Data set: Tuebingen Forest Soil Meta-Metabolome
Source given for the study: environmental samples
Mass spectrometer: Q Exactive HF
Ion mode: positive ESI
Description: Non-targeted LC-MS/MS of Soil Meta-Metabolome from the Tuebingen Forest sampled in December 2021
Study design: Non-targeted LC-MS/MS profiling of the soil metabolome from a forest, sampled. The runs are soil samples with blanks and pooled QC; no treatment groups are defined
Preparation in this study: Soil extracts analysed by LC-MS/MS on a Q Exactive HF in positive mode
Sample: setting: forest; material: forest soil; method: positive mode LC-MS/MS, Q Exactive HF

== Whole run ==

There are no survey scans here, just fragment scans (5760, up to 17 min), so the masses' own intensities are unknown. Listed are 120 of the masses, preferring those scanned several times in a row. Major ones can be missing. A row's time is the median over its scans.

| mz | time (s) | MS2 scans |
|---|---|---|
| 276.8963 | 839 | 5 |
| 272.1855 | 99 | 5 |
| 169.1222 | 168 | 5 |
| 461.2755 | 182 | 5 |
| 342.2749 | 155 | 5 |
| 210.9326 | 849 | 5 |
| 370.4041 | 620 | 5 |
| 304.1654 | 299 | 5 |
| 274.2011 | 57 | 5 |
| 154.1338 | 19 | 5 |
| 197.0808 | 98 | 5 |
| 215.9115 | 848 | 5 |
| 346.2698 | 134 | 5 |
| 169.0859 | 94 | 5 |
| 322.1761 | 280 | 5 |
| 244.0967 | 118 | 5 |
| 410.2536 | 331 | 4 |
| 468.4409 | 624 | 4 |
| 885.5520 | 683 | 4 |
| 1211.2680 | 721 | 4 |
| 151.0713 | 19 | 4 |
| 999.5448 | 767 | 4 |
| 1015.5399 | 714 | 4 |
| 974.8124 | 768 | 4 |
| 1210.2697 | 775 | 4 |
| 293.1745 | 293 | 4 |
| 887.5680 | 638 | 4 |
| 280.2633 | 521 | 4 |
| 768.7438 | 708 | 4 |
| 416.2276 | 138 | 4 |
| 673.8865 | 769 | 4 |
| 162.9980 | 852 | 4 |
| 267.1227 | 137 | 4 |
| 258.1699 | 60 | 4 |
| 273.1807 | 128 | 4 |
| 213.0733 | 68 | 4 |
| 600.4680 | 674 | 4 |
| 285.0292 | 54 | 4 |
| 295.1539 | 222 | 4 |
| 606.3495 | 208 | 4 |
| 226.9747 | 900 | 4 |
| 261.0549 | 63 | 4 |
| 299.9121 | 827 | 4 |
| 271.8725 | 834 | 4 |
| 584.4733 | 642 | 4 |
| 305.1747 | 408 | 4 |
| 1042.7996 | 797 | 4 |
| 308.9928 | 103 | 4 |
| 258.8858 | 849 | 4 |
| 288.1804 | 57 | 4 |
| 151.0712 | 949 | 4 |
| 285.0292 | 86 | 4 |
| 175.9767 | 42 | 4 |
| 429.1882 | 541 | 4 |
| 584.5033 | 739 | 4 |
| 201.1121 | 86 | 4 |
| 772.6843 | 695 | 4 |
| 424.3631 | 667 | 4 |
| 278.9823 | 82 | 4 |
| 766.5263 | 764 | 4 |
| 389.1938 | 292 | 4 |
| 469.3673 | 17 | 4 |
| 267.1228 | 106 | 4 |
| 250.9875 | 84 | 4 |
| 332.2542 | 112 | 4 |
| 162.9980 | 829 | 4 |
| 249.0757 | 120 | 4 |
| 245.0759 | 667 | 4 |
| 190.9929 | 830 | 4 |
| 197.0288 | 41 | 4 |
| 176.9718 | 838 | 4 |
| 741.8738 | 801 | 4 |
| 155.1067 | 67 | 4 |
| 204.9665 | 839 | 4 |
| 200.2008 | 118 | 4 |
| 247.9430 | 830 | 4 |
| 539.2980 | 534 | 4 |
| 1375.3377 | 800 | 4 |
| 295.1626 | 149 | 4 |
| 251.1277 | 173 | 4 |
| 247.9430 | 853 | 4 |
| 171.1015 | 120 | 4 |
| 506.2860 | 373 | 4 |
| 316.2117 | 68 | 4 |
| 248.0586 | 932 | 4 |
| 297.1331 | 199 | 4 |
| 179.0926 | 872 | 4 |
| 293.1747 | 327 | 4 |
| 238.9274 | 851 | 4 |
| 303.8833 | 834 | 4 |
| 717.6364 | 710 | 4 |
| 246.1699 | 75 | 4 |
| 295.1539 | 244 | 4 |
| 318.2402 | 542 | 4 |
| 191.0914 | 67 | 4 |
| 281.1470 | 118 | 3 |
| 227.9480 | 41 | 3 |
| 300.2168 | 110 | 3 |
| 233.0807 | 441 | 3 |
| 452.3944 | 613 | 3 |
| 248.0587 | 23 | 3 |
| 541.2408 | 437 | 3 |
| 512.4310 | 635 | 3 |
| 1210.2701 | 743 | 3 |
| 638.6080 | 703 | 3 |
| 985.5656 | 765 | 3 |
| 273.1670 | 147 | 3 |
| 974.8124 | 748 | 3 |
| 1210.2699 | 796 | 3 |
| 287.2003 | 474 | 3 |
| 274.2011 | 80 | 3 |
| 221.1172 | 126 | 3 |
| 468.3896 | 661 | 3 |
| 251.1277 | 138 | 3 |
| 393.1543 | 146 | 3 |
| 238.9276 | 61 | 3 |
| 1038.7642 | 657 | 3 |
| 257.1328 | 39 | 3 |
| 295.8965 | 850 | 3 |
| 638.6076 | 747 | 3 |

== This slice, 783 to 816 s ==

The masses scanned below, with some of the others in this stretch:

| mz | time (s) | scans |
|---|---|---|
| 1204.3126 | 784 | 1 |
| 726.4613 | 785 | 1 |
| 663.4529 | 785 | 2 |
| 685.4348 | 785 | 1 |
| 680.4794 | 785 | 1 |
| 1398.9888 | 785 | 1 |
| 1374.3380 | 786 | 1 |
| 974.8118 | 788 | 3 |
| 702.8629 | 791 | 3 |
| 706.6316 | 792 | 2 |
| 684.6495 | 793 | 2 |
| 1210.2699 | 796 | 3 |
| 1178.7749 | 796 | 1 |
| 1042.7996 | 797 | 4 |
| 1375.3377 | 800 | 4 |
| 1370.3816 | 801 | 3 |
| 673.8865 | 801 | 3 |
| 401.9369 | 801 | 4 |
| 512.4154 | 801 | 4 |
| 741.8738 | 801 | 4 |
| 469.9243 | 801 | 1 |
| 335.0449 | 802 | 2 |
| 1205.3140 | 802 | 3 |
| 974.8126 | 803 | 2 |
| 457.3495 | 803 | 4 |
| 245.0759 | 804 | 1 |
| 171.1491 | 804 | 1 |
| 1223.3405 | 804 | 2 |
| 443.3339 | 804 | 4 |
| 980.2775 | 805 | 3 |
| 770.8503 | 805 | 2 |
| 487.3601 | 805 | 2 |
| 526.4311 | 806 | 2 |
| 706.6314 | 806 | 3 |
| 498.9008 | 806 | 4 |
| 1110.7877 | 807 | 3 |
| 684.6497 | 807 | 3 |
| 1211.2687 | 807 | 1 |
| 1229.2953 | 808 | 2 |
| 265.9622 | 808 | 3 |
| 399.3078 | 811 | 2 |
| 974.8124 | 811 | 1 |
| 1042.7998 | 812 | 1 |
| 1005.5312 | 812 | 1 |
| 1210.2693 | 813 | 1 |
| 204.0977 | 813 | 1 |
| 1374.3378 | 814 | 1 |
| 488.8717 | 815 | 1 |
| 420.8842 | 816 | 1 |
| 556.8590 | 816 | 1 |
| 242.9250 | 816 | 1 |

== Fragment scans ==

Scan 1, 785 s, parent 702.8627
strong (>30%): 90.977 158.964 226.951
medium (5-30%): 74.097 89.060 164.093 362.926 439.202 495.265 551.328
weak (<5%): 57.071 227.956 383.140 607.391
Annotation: Small ions: 164.093 C7H10N5+, 89.060 C4H9O2+, 74.097 C4H12N+.

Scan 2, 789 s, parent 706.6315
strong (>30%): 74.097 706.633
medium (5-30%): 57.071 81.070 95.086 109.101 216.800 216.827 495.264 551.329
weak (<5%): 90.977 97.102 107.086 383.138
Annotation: Probably Cer 42:0;O4, C42H85NO5, as [M+Na]+. This ion alone may not settle the call.
Assigned peaks: m/z 57.071 C4H9+; m/z 74.097 C4H12N+; m/z 81.070 C6H9+; m/z 95.086 C7H11+; m/z 97.102 C7H13+; m/z 107.086 C8H11+; m/z 109.101 C8H13+; m/z 706.633 C42H85NNaO5+ (precursor)

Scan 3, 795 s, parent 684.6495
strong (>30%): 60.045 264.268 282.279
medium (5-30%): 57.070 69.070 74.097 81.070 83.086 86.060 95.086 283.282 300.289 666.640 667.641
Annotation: Comes out with scan 2, and the two masses fit one molecule, C42H85NO5, as [M+Na]+ there and [M+H]+ here. So this ion is probably C42H86NO5+.
Assigned peaks: m/z 57.070 C4H9+; m/z 60.045 C2H6NO+; m/z 69.070 C5H9+; m/z 74.097 C4H12N+; m/z 81.070 C6H9+; m/z 83.086 C6H11+; m/z 86.060 C4H8NO+; m/z 95.086 C7H11+; m/z 264.268 C18H34N+; m/z 282.279 C18H36NO+; m/z 666.640 C42H84NO4+ (loss of H2O)

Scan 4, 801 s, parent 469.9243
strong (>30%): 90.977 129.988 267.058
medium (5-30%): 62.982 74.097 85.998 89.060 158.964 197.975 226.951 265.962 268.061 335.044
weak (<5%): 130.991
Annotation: Reads as inorganic or metal-containing ion.

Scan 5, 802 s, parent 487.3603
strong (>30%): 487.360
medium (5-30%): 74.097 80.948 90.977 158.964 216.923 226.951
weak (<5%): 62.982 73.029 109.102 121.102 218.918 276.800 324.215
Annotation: The ion is C25H52NaO7+. This ion alone may not settle the call.

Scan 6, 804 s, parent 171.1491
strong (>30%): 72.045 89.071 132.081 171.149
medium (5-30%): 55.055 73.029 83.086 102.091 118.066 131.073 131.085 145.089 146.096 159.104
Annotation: Ion C9H19N2O+, likely [M+H]+ of C9H18N2O; structure open.
Candidates for C9H18N2O [M+H]+, with the chance of each: 3-Cyclohexyl-1,1-dimethylurea, CN(C)C(=O)NC1CCCCC1 (16%); other (84%)
Assigned peaks: m/z 55.055 C4H7+; m/z 72.045 C3H6NO+ (loss of C6H13N); m/z 83.086 C6H11+ (loss of C3H8N2O); m/z 89.071 C3H9N2O+ (loss of C6H10); m/z 102.091 C5H12NO+ (loss of C4H7N); m/z 171.149 C9H19N2O+ (precursor)

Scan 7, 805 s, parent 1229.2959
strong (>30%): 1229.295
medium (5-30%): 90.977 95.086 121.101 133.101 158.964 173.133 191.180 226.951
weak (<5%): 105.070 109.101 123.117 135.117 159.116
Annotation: Small ions: 173.133 C13H17+, 135.117 C10H15+, 123.117 C9H15+, 109.101 C8H13+, 105.070 C8H9+, 95.086 C7H11+.

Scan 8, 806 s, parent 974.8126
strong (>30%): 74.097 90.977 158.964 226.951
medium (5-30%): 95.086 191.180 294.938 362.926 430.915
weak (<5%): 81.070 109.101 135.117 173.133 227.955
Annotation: Reads as salt cluster ion. A better scan would help confirm this.

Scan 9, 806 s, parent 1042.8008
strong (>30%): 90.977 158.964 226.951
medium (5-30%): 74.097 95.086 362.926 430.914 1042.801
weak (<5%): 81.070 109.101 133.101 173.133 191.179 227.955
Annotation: Reads as salt cluster ion.

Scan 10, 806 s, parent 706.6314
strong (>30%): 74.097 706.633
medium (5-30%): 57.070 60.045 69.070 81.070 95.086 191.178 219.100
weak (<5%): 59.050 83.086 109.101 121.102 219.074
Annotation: Probably Cer 42:0;O4, C42H85NO5, as [M+Na]+. This ion alone may not settle the call.
Assigned peaks: m/z 57.070 C4H9+; m/z 59.050 C3H7O+; m/z 60.045 C2H6NO+; m/z 69.070 C5H9+; m/z 74.097 C4H12N+; m/z 81.070 C6H9+; m/z 83.086 C6H11+; m/z 95.086 C7H11+; m/z 109.101 C8H13+; m/z 706.633 C42H85NNaO5+ (precursor)

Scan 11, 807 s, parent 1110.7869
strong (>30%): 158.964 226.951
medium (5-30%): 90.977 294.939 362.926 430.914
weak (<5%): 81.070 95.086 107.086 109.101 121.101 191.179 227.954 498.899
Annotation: Reads as salt cluster ion.

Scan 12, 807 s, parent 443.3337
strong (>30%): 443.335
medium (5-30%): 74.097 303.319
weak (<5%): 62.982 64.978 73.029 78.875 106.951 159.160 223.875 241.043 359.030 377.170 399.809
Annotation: The ion is C23H48NaO6+. This ion alone may not settle the call.

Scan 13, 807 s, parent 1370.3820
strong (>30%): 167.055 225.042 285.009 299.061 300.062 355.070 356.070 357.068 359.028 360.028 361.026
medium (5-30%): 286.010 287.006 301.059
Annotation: Reads as siloxane background ion.

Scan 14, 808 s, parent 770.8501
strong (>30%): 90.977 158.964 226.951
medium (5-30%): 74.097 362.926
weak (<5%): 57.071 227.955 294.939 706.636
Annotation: Reads as salt cluster ion. A better scan would help confirm this.

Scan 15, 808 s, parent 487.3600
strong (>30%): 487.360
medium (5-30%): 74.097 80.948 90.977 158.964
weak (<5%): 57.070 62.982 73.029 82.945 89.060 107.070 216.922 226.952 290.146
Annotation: The ion is C25H52NaO7+. This ion alone may not settle the call.

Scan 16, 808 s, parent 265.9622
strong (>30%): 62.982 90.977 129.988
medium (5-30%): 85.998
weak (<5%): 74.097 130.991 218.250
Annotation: Reads as inorganic or metal-containing ion.

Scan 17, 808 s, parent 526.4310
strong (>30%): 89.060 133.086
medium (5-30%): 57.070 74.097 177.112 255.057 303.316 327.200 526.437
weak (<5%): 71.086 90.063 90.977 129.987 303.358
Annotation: Tentative composition C27H60NO8+.
Candidates for C27H56O8 [M+NH4]+, with the chance of each: CCCCCCCCCCCCCOCCOCCOCCOCCOCCOCCOCCO (24%); CC(C)CCCCCCCCCCOCCOCCOCCOCCOCCOCCOCCO (3%); CCCCCCCCCCCC(C)OCCOCCOCCOCCOCCOCCOCCO (in silico) (3%); other (70%)
Assigned peaks: m/z 57.070 C4H9+; m/z 526.437 C27H60NO8+ (precursor)

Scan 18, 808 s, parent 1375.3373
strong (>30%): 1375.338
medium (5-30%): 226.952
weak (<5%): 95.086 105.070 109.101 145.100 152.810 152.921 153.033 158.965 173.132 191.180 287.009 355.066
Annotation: Small ions: 109.101 C8H13+, 105.070 C8H9+, 95.086 C7H11+.

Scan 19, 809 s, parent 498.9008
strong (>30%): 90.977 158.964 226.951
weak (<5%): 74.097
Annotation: Reads as salt cluster ion.

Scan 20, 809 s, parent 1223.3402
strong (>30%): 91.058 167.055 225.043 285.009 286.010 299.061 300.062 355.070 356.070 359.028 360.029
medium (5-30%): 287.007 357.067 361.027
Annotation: Reads as siloxane background ion.

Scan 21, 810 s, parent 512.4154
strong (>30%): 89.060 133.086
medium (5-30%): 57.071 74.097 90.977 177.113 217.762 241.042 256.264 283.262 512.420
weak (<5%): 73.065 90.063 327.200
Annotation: [M+NH4]+ of C26H54O8; a weak lead is Dodecylheptaglycol, CCCCCCCCCCCCOCCOCCOCCOCCOCCOCCOCCO or something close to it. Class: Organooxygen compounds.
Assigned peaks: m/z 57.071 C4H9+; m/z 73.065 C4H9O+; m/z 89.060 C4H9O2+; m/z 177.113 C8H17O4+; m/z 256.264 C16H34NO+; m/z 512.420 C26H58NO8+ (precursor)

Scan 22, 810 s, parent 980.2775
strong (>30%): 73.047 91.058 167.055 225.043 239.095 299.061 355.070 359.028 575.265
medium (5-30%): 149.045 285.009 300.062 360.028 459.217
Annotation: Reads as siloxane background ion.

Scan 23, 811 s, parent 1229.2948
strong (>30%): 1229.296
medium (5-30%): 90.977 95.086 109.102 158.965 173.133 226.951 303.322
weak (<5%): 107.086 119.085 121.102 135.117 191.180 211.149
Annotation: Small ions: 173.133 C13H17+, 135.117 C10H15+, 119.085 C9H11+, 109.102 C8H13+, 107.086 C8H11+, 95.086 C7H11+.

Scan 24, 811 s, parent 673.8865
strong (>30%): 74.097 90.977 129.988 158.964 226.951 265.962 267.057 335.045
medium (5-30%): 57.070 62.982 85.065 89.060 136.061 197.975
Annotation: Reads as inorganic or metal-containing ion. A better scan would help confirm this.

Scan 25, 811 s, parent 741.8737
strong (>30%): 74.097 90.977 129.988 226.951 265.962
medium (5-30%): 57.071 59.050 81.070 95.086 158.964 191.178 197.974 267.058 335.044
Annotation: Small ions: 95.086 C7H11+, 81.070 C6H9+, 74.097 C4H12N+, 59.050 C3H7O+.

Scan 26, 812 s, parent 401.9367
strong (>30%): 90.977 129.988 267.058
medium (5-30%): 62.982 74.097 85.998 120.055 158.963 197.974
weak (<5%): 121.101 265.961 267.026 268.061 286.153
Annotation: Reads as inorganic or metal-containing ion. A better scan would help confirm this.

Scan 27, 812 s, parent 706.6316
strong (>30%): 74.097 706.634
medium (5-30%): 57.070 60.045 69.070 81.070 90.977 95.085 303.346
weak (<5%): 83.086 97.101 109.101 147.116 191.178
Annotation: Probably Cer 42:0;O4, C42H85NO5, as [M+Na]+. This ion alone may not settle the call.
Assigned peaks: m/z 57.070 C4H9+; m/z 60.045 C2H6NO+; m/z 69.070 C5H9+; m/z 74.097 C4H12N+; m/z 81.070 C6H9+; m/z 83.086 C6H11+; m/z 95.085 C7H11+; m/z 97.101 C7H13+; m/z 109.101 C8H13+; m/z 147.116 C11H15+; m/z 706.634 C42H85NNaO5+ (precursor)

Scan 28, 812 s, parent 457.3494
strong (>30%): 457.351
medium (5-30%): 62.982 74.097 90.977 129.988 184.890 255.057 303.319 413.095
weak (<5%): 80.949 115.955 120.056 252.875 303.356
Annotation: Small ions: 120.056 C6H6N3+, 74.097 C4H12N+.

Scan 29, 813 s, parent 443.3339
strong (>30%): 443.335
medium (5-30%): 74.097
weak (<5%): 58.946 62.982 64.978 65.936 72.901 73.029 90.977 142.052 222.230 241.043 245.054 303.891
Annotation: The ion is C23H48NaO6+. This ion alone may not settle the call.

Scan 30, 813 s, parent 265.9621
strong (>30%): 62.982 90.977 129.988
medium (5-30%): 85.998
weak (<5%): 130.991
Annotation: Reads as inorganic or metal-containing ion.

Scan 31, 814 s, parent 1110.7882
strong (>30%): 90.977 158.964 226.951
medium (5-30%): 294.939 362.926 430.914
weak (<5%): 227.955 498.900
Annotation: Reads as salt cluster ion.

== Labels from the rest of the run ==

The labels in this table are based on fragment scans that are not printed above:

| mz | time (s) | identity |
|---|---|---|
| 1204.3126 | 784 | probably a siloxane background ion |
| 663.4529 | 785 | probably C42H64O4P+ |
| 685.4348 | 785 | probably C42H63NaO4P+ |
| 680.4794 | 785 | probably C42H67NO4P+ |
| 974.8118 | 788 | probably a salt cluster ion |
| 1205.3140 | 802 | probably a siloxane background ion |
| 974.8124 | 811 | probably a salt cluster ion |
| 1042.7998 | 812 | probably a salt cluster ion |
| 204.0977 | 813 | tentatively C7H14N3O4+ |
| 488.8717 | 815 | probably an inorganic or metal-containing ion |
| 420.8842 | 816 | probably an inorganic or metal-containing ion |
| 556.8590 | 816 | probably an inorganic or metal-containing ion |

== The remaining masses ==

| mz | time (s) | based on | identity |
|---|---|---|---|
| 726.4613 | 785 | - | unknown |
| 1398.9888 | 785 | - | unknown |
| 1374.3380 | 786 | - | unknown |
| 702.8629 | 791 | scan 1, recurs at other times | unknown (perhaps background, or a peak's tail) |
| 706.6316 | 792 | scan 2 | likely Cer 42:0;O4, C42H85NO5 [M+Na]+ |
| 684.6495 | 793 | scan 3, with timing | probably [M+H]+ of the molecule that gives 706.6316 (likely Cer 42:0;O4) |
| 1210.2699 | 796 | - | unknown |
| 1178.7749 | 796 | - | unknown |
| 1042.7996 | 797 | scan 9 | probably a salt cluster ion |
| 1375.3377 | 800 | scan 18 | unknown |
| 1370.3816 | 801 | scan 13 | probably a siloxane background ion |
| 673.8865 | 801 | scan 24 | probably an inorganic or metal-containing ion |
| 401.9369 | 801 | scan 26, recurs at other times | probably an inorganic or metal-containing ion (perhaps background, or a peak's tail) |
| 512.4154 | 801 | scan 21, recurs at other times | tentatively Dodecylheptaglycol or an isomer, C26H54O8 [M+NH4]+, usually a lab contaminant (perhaps background, or a peak's tail) |
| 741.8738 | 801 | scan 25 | unknown |
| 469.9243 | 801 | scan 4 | probably an inorganic or metal-containing ion |
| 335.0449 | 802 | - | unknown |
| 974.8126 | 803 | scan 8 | probably a salt cluster ion |
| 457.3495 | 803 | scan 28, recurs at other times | unknown (perhaps background, or a peak's tail) |
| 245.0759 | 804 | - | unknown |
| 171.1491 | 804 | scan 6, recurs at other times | probably C9H18N2O [M+H]+ (perhaps background, or a peak's tail) |
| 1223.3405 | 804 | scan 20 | probably a siloxane background ion |
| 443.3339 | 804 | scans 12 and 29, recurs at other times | probably C23H48NaO6+ (perhaps background, or a peak's tail) |
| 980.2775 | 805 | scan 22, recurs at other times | probably a siloxane background ion (perhaps background, or a peak's tail) |
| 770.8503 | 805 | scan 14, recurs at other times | probably a salt cluster ion (perhaps background, or a peak's tail) |
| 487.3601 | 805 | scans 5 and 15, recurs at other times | probably C25H52NaO7+ (perhaps background, or a peak's tail) |
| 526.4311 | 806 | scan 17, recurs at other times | tentatively C27H60NO8+ (perhaps background, or a peak's tail) |
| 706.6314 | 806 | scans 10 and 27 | likely Cer 42:0;O4, C42H85NO5 [M+Na]+ |
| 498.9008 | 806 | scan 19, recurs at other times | probably a salt cluster ion (perhaps background, or a peak's tail) |
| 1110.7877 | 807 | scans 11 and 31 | probably a salt cluster ion |
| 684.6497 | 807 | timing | probably [M+H]+ of the molecule that gives 706.6314 (likely Cer 42:0;O4) |
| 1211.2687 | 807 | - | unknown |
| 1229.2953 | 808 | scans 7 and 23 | unknown |
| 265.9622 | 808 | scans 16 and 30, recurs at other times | probably an inorganic or metal-containing ion (perhaps background, or a peak's tail) |
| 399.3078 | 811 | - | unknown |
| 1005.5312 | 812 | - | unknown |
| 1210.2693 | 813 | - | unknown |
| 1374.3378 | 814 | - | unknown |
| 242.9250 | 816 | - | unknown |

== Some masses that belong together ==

- At 792 s, 2 masses probably come from one molecule, likely Cer 42:0;O4 (C42H85NO5): 706.6316 [M+Na]+ and 684.6495 [M+H]+.
- At 806 s, 2 masses probably come from one molecule, likely Cer 42:0;O4 (C42H85NO5): 706.6314 [M+Na]+ and 684.6497 [M+H]+.